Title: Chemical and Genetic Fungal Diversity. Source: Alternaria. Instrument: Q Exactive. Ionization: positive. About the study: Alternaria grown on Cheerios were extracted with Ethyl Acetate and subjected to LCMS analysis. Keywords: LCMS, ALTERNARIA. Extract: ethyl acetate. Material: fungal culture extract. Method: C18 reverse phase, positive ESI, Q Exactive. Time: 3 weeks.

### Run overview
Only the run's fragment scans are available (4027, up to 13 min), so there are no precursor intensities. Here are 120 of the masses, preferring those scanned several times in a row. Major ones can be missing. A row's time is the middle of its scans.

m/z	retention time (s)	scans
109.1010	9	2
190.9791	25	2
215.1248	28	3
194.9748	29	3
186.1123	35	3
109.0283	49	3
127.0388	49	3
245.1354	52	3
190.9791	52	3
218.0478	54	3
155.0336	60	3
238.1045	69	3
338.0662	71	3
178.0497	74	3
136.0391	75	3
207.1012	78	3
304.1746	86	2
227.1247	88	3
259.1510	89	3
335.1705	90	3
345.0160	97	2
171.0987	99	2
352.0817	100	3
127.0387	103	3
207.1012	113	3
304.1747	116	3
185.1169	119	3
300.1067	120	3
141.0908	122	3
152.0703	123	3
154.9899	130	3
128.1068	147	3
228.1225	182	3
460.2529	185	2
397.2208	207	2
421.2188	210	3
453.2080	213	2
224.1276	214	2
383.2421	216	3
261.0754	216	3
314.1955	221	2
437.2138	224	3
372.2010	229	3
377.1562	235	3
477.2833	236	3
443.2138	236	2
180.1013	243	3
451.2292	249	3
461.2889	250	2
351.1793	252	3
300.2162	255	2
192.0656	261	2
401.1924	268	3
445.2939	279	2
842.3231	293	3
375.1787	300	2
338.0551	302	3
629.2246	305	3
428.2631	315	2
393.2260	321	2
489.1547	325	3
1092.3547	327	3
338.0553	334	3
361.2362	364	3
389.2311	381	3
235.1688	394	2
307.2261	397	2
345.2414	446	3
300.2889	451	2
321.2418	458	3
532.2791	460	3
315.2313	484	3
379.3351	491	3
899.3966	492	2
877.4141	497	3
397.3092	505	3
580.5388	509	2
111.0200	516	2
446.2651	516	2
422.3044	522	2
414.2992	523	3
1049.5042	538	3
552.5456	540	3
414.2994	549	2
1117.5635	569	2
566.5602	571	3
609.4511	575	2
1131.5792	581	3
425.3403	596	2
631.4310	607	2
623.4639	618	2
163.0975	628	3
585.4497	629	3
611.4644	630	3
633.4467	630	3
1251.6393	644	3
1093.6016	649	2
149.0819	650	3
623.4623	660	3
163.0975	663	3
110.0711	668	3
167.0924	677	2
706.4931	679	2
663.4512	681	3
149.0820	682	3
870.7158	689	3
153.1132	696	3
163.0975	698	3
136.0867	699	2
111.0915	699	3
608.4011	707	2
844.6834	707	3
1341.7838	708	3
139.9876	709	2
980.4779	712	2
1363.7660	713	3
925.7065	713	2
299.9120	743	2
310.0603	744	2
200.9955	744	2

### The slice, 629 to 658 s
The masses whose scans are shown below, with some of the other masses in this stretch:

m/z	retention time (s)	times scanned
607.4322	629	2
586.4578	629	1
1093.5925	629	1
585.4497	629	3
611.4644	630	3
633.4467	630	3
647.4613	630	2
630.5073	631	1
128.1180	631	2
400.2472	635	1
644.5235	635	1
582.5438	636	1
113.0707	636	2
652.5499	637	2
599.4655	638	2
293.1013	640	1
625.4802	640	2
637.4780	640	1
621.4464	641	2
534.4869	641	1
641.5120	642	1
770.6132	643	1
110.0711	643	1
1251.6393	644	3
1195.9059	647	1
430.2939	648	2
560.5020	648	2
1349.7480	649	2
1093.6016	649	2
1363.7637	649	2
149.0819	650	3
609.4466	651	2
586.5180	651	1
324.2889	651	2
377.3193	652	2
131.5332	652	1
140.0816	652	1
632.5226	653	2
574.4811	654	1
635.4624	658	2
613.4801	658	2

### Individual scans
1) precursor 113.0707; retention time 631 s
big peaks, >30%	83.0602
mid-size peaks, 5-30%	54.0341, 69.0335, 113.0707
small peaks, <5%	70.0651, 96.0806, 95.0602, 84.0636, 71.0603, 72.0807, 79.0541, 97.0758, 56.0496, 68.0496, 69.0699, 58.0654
Ion formula C5H9N2O+; adduct and structure open.
Annotated peaks:
- 54.0341 C3H4N+ (loss of C2H5NO)
- 69.0335 C4H5O+ (loss of CH4N2)
- 70.0651 C4H8N+ (loss of HNCO)
- 83.0602 C4H7N2+ (loss of CH2O)
- 113.0707 C5H9N2O+ precursor

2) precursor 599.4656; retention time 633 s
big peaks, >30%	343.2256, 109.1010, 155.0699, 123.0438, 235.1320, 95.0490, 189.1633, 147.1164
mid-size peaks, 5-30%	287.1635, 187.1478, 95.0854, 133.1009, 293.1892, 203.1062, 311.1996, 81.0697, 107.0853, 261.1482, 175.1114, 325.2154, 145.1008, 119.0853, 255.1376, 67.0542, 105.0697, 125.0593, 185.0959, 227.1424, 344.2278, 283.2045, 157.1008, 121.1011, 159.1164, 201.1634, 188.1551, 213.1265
Tentative composition C38H63O5+.
Annotated peaks:
- 67.0542 C5H7+
- 81.0697 C6H9+
- 95.0490 C6H7O+
- 95.0854 C7H11+
- 105.0697 C8H9+
- 107.0853 C8H11+
- 109.1010 C8H13+
- 119.0853 C9H11+
- 123.0438 C7H7O2+
- 125.0593 C7H9O2+
- 133.1009 C10H13+
- 145.1008 C11H13+
- 147.1164 C11H15+
- 155.0699 C8H11O3+
- 157.1008 C12H13+
- 159.1164 C12H15+
- 175.1114 C12H15O+
- 185.0959 C13H13O+
- 187.1478 C14H19+
- 189.1633 C14H21+
- 201.1634 C15H21+
- 203.1062 C13H15O2+
- 213.1265 C15H17O+
- 227.1424 C16H19O+
- 235.1320 C14H19O3+
- 255.1376 C17H19O2+
- 261.1482 C16H21O3+
- 283.2045 C20H27O+
- 287.1635 C18H23O3+
- 293.1892 C21H25O+
- 311.1996 C21H27O2+
- 325.2154 C22H29O2+
- 343.2256 C22H31O3+

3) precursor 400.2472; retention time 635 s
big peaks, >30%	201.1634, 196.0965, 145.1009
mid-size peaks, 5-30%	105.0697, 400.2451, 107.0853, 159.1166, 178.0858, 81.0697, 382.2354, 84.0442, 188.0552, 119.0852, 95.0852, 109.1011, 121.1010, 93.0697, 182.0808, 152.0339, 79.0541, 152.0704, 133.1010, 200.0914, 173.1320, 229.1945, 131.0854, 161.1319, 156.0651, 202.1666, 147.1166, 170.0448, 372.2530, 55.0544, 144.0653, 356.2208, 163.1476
C24H33NO4, [M+H]+: Altersetin or an isomer (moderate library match). CC=CC=CC1C=CC2CC(C)CCC2C1(C)C(O)=C1C(=O)C(C(C)O)N=C1O Ambiguous: CC=CC=CC1C=CC2CC(C)CCC2C1(C)C(=O)c1c(O)[nH]c(C(C)O)c1O fits too. (Pyrrolines).
Annotated peaks:
- 79.0541 C6H7+
- 81.0697 C6H9+
- 84.0442 C4H6NO+
- 93.0697 C7H9+
- 95.0852 C7H11+
- 105.0697 C8H9+
- 107.0853 C8H11+
- 109.1011 C8H13+
- 119.0852 C9H11+
- 131.0854 C10H11+
- 133.1010 C10H13+
- 145.1009 C11H13+
- 147.1166 C11H15+
- 152.0339 C7H6NO3+
- 152.0704 C8H10NO2+
- 156.0651 C7H10NO3+
- 159.1166 C12H15+
- 161.1319 C12H17+
- 163.1476 C12H19+
- 170.0448 C7H8NO4+
- 173.1320 C13H17+
- 178.0858 C10H12NO2+
- 182.0808 C9H12NO3+
- 196.0965 C10H14NO3+
- 201.1634 C15H21+
- 400.2451 C24H34NO4+ precursor

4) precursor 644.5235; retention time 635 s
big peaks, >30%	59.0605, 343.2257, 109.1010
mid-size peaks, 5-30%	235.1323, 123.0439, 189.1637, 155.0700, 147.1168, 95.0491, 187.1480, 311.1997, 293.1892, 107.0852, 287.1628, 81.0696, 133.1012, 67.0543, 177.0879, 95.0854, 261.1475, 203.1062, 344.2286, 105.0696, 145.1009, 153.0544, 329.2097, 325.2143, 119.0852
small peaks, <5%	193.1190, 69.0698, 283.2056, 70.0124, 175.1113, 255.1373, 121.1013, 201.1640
Ion C40H70NO5+, likely [M+NH4]+ of C40H66O5; structure open. Likely class: Prenol lipids.
Annotated peaks:
- 67.0543 C5H7+
- 69.0698 C5H9+
- 81.0696 C6H9+
- 95.0491 C6H7O+
- 95.0854 C7H11+
- 105.0696 C8H9+
- 107.0852 C8H11+
- 109.1010 C8H13+
- 119.0852 C9H11+
- 123.0439 C7H7O2+
- 133.1012 C10H13+
- 145.1009 C11H13+
- 147.1168 C11H15+
- 153.0544 C8H9O3+
- 155.0700 C8H11O3+
- 175.1113 C12H15O+
- 187.1480 C14H19+
- 189.1637 C14H21+
- 203.1062 C13H15O2+
- 235.1323 C14H19O3+
- 255.1373 C17H19O2+
- 261.1475 C16H21O3+
- 283.2056 C20H27O+
- 287.1628 C18H23O3+
- 293.1892 C21H25O+
- 311.1997 C21H27O2+
- 329.2097 C21H29O3+
- 343.2257 C22H31O3+

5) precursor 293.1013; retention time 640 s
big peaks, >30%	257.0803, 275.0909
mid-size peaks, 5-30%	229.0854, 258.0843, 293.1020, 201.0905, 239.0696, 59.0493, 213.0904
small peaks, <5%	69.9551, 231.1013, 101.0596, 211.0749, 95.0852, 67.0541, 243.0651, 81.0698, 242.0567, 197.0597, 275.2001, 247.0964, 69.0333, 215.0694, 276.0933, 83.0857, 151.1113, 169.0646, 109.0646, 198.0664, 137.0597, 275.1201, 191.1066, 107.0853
Tentative: Altenuene (C15H16O6, [M+H]+), COc1cc(O)c2c(c1)C1=CC(O)C(O)CC1(C)OC2=O, or a close isomer. (Benzopyrans).
Annotated peaks:
- 213.0904 C14H13O2+ (loss of CH4O4)
- 229.0854 C14H13O3+ (loss of CH2O2 + H2O)
- 231.1013 C14H15O3+ (loss of CH2O3)
- 239.0696 C15H11O3+ (loss of 3 H2O)
- 247.0964 C14H15O4+ (loss of CH2O2)
- 257.0803 C15H13O4+ (loss of 2 H2O)
- 275.0909 C15H15O5+ (loss of H2O)
- 293.1020 C15H17O6+ precursor

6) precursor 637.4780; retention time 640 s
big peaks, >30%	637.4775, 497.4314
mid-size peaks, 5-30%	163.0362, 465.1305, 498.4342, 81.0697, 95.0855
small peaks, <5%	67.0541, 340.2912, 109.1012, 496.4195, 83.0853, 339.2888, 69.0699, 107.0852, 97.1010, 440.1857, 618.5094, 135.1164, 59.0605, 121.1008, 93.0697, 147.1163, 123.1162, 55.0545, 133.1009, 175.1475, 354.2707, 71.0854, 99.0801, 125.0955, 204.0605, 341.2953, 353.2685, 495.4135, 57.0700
Tentative composition C39H66NaO5+.
Annotated peaks:
- 67.0541 C5H7+
- 69.0699 C5H9+
- 81.0697 C6H9+
- 83.0853 C6H11+
- 93.0697 C7H9+
- 95.0855 C7H11+
- 97.1010 C7H13+
- 107.0852 C8H11+
- 109.1012 C8H13+
- 123.1162 C9H15+
- 135.1164 C10H15+
- 147.1163 C11H15+
- 163.0362 C7H8NaO3+
- 339.2888 C21H39O3+
- 497.4314 C32H58NaO2+
- 637.4775 C39H66NaO5+ precursor

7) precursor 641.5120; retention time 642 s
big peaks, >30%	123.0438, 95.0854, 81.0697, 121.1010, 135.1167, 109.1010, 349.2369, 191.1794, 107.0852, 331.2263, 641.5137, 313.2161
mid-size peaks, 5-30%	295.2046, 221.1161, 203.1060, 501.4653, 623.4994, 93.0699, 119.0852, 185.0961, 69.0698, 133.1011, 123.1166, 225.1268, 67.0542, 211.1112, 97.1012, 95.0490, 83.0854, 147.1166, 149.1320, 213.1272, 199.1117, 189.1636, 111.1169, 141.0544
Best formula C41H68O5 as [M+H]+; not identified further.
Annotated peaks:
- 67.0542 C5H7+
- 69.0698 C5H9+
- 81.0697 C6H9+
- 83.0854 C6H11+
- 93.0699 C7H9+
- 95.0490 C6H7O+
- 95.0854 C7H11+
- 97.1012 C7H13+
- 107.0852 C8H11+
- 109.1010 C8H13+
- 111.1169 C8H15+
- 119.0852 C9H11+
- 123.0438 C7H7O2+
- 123.1166 C9H15+
- 133.1011 C10H13+
- 135.1167 C10H15+
- 141.0544 C7H9O3+
- 147.1166 C11H15+
- 149.1320 C11H17+
- 185.0961 C13H13O+
- 189.1636 C14H21+
- 191.1794 C14H23+
- 199.1117 C14H15O+
- 203.1060 C13H15O2+
- 211.1112 C15H15O+
- 213.1272 C15H17O+
- 221.1161 C13H17O3+
- 225.1268 C16H17O+
- 295.2046 C21H27O+
- 313.2161 C21H29O2+
- 331.2263 C21H31O3+
- 349.2369 C21H33O4+
- 501.4653 C34H61O2+
- 641.5137 C41H69O5+ precursor

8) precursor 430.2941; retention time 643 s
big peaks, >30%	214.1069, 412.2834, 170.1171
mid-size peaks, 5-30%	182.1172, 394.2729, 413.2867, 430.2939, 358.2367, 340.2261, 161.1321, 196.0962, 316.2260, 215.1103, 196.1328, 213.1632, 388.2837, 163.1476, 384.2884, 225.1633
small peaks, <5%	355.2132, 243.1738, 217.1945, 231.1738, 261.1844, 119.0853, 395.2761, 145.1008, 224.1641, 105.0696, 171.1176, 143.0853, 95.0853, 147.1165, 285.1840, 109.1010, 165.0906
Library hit: CCC(C)c1c(O)c(C(=O)C2C3C(C)CC(C)CC3C=CC2C2(C)OC2C)c(O)n1C; C26H39NO4; [M+H]+.
Annotated peaks:
- 95.0853 C7H11+
- 105.0696 C8H9+
- 109.1010 C8H13+
- 119.0853 C9H11+
- 143.0853 C11H11+
- 145.1008 C11H13+
- 147.1165 C11H15+
- 161.1321 C12H17+
- 163.1476 C12H19+
- 170.1171 C9H16NO2+ (*c1c(O)c(C(C)CC)n(C)c1O)
- 182.1172 C10H16NO2+
- 196.0962 C10H14NO3+ (*C(=O)c1c(O)c(C(C)CC)n(C)c1O)
- 196.1328 C11H18NO2+
- 213.1632 C16H21+
- 214.1069 C10H16NO4+
- 217.1945 C16H25+
- 224.1641 C13H22NO2+
- 225.1633 C17H21+
- 231.1738 C16H23O+
- 243.1738 C17H23O+
- 261.1844 C17H25O2+ (*C(=O)C1C2C(C)CC(C)CC2C=CC1C1(C)OC1C)
- 285.1840 C19H25O2+
- 316.2260 C20H30NO2+
- 340.2261 C22H30NO2+ (loss of C4H10O2)
- 358.2367 C22H32NO3+ (*C1C=CC2CC(C)CC(C)C2C1C(=O)c1c(O)c(C(C)CC)n(C)c1O)
- 384.2884 C25H38NO2+ (loss of CH2O2)
- 388.2837 C24H38NO3+ (loss of C2H2O)
- 394.2729 C26H36NO2+ (loss of 2 H2O)
- 412.2834 C26H38NO3+ (loss of H2O)
- 430.2939 C26H40NO4+ precursor

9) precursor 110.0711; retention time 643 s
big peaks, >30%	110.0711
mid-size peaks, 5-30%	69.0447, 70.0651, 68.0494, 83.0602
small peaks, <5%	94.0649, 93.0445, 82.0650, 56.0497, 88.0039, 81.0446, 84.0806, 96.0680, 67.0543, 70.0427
Ion formula C5H8N3+; adduct and structure open.
Annotated peaks:
- 56.0497 C3H6N+ (loss of C2H2N2)
- 68.0494 C4H6N+ (loss of CH2N2)
- 69.0447 C3H5N2+ (loss of C2H3N)
- 70.0651 C4H8N+ (loss of CN2)
- 81.0446 C4H5N2+ (loss of CH3N)
- 83.0602 C4H7N2+ (loss of HCN)
- 93.0445 C5H5N2+ (loss of NH3)
- 110.0711 C5H8N3+ precursor

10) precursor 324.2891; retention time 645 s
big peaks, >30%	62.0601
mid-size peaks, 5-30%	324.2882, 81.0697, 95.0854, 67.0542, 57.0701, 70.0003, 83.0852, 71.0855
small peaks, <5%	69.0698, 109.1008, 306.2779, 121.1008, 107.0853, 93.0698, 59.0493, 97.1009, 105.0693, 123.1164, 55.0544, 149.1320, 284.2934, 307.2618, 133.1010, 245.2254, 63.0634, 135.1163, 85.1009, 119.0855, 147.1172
Ion formula C20H38NO2+; adduct and structure open. Likely class: Organonitrogen compounds.
Annotated peaks:
- 57.0701 C4H9+
- 62.0601 C2H8NO+
- 67.0542 C5H7+
- 69.0698 C5H9+
- 71.0855 C5H11+
- 81.0697 C6H9+
- 83.0852 C6H11+
- 95.0854 C7H11+
- 109.1008 C8H13+
- 324.2882 C20H38NO2+ precursor

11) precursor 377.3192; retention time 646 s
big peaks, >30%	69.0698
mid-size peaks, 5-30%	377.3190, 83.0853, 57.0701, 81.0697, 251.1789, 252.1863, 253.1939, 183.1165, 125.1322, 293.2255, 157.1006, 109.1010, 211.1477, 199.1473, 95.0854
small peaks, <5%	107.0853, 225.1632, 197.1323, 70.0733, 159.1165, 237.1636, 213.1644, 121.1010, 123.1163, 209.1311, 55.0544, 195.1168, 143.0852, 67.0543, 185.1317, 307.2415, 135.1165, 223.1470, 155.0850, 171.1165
Ion formula C28H41+; adduct and structure open. Likely class: Steroids and steroid derivatives.
Annotated peaks:
- 57.0701 C4H9+
- 69.0698 C5H9+
- 81.0697 C6H9+
- 83.0853 C6H11+
- 95.0854 C7H11+
- 107.0853 C8H11+
- 109.1010 C8H13+
- 125.1322 C9H17+
- 157.1006 C12H13+
- 183.1165 C14H15+
- 199.1473 C15H19+
- 211.1477 C16H19+
- 251.1789 C19H23+
- 252.1863 C19H24+•
- 253.1939 C19H25+
- 293.2255 C22H29+ (loss of C6H12)
- 377.3190 C28H41+ precursor

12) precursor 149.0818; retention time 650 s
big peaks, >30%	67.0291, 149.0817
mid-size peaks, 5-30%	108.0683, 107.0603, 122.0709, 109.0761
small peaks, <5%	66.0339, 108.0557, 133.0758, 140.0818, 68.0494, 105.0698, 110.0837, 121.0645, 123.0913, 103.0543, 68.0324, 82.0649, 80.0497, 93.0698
Ion formula C7H9N4+; adduct and structure open.
Annotated peaks:
- 66.0339 C4H4N+ (loss of C3H5N3)
- 67.0291 C3H3N2+ (loss of C4H6N2)
- 107.0603 C6H7N2+ (loss of CH2N2)
- 108.0683 C6H8N2+•
- 109.0761 C6H9N2+ (loss of CN2)
- 122.0709 C6H8N3+ (loss of HCN)
- 149.0817 C7H9N4+ precursor

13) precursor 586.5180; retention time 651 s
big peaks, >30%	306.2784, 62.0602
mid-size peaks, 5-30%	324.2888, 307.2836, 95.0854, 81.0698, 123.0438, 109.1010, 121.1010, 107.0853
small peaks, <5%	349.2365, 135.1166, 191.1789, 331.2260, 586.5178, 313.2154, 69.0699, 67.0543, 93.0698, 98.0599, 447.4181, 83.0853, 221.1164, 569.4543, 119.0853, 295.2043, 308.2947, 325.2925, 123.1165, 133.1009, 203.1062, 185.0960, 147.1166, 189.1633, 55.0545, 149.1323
Ion C38H68NO3+, likely [M+H]+ of C38H67NO3; structure open. Likely class: Fatty Acyls.
Candidates for C38H67NO3 [M+H]+, with the chance of each:
- 0.17 CCCCCC=CCC=CCCCCCCCC(=O)NCCOC(=O)CCCCCCCC=CCC=CCCCCC (in silico)
- 0.14 CCCCCC=CCC=CCCCCCCCC(=O)N(CCO)C(=O)CCCCCCCC=CCC=CCCCCC
- 0.69 other
Annotated peaks:
- 62.0602 C2H8NO+
- 81.0698 C6H9+
- 95.0854 C7H11+
- 107.0853 C8H11+
- 109.1010 C8H13+
- 123.0438 C7H7O2+
- 135.1166 C10H15+
- 306.2784 C20H36NO+
- 324.2888 C20H38NO2+
- 586.5178 C38H68NO3+ precursor

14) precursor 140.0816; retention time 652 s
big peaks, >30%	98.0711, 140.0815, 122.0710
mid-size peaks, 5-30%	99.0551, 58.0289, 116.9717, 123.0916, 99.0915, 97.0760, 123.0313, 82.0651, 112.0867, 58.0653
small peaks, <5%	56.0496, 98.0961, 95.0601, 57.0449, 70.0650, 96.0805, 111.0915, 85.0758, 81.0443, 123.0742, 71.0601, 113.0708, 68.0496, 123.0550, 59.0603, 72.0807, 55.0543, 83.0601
Ion formula C6H10N3O+; adduct and structure open.
Annotated peaks:
- 56.0496 C3H6N+ (loss of C3H4N2O)
- 58.0289 C2H4NO+ (loss of C4H6N2)
- 58.0653 C3H8N+ (loss of C3H2N2O)
- 82.0651 C5H8N+ (loss of CH2N2O)
- 95.0601 C5H7N2+ (loss of CH3NO)
- 97.0760 C5H9N2+ (loss of HNCO)
- 98.0711 C4H8N3+ (loss of C2H2O)
- 99.0551 C4H7N2O+ (loss of C2H3N)
- 112.0867 C5H10N3+ (loss of CO)
- 122.0710 C6H8N3+ (loss of H2O)
- 140.0815 C6H10N3O+ precursor

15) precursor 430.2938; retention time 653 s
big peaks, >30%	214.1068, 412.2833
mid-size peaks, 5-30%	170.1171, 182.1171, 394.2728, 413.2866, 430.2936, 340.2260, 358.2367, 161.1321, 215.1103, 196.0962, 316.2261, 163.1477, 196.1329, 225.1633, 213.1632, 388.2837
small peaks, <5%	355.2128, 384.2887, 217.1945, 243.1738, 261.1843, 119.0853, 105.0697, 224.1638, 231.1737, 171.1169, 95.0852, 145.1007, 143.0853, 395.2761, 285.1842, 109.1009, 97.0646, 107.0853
Level 2: C26H39NO4 | [M+H]+ | O=C(c1c(O)c(C(C)CC)n(C)c1O)C1C2C(C)CC(C)CC2C=CC1C1(C)OC1C.
Annotated peaks:
- 95.0852 C7H11+
- 97.0646 C6H9O+
- 105.0697 C8H9+
- 107.0853 C8H11+
- 109.1009 C8H13+
- 119.0853 C9H11+
- 143.0853 C11H11+
- 145.1007 C11H13+
- 161.1321 C12H17+
- 163.1477 C12H19+
- 170.1171 C9H16NO2+ (*c1c(O)c(C(C)CC)n(C)c1O)
- 171.1169 C13H15+
- 182.1171 C10H16NO2+
- 196.0962 C10H14NO3+ (*C(=O)c1c(O)c(C(C)CC)n(C)c1O)
- 196.1329 C11H18NO2+
- 213.1632 C16H21+
- 214.1068 C10H16NO4+
- 217.1945 C16H25+
- 224.1638 C13H22NO2+
- 225.1633 C17H21+
- 231.1737 C16H23O+
- 243.1738 C17H23O+
- 261.1843 C17H25O2+ (*C(=O)C1C2C(C)CC(C)CC2C=CC1C1(C)OC1C)
- 285.1842 C19H25O2+
- 316.2261 C20H30NO2+
- 340.2260 C22H30NO2+ (loss of C4H10O2)
- 358.2367 C22H32NO3+ (*C1C=CC2CC(C)CC(C)C2C1C(=O)c1c(O)c(C(C)CC)n(C)c1O)
- 384.2887 C25H38NO2+ (loss of CH2O2)
- 388.2837 C24H38NO3+ (loss of C2H2O)
- 394.2728 C26H36NO2+ (loss of 2 H2O)
- 412.2833 C26H38NO3+ (loss of H2O)
- 430.2936 C26H40NO4+ precursor

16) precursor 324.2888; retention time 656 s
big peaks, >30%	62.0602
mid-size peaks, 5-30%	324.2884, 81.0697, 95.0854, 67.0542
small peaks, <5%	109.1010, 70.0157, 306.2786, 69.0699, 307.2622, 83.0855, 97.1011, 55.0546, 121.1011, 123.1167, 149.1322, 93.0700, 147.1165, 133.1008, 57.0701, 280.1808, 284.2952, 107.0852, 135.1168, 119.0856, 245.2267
Ion formula C20H38NO2+; adduct and structure open. Likely class: Organonitrogen compounds.
Annotated peaks:
- 62.0602 C2H8NO+
- 67.0542 C5H7+
- 81.0697 C6H9+
- 95.0854 C7H11+
- 109.1010 C8H13+
- 306.2786 C20H36NO+ (loss of H2O)
- 324.2884 C20H38NO2+ precursor

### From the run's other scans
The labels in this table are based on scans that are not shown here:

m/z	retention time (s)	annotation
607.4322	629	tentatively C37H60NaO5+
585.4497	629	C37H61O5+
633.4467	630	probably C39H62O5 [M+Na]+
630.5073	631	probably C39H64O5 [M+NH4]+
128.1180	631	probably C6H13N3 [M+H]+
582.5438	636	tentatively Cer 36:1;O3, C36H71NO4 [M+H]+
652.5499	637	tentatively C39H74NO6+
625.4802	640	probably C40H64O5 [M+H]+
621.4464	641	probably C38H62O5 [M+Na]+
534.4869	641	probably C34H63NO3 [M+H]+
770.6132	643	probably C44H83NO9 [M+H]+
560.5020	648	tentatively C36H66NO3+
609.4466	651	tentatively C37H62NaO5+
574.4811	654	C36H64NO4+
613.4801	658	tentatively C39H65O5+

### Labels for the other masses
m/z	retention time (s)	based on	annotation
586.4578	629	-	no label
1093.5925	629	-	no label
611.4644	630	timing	probably [M+H]+ of the molecule that gives 633.4467 (C39H62O5)
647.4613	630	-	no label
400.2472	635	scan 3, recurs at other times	tentatively Altersetin or an isomer, C24H33NO4 [M+H]+ (perhaps background, or a peak's tail)
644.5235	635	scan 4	probably C40H66O5 [M+NH4]+
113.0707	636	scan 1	C5H9N2O+
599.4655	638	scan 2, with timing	probably [M+H]+ of the molecule that gives 621.4464 (C38H62O5)
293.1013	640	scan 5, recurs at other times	tentatively Altenuene or an isomer, C15H16O6 [M+H]+ (perhaps background, or a peak's tail)
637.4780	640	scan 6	tentatively C39H66NaO5+
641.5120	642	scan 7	probably C41H68O5 [M+H]+
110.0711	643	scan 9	C5H8N3+
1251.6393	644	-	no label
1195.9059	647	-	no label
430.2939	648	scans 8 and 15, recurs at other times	putatively CCC(C)c1c(O)c(C(=O)C2C3C(C)CC(C)CC3C=CC2C2(C)OC2C)c(O)n1C, C26H39NO4 [M+H]+ (perhaps background, or a peak's tail)
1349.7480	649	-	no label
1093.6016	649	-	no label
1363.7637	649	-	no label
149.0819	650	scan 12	C7H9N4+
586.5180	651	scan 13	probably C38H67NO3 [M+H]+
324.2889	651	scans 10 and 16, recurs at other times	C20H38NO2+ (perhaps background, or a peak's tail)
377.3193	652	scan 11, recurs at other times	C28H41+ (perhaps background, or a peak's tail)
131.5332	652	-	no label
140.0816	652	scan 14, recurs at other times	C6H10N3O+ (perhaps background, or a peak's tail)
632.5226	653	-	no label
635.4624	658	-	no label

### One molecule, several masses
- At 630 s, 2 masses probably come from one molecule, C39H62O5: 633.4467 [M+Na]+ and 611.4644 [M+H]+.
- At 641 s, 2 masses probably come from one molecule, C38H62O5: 621.4464 [M+Na]+ and 599.4655 [M+H]+.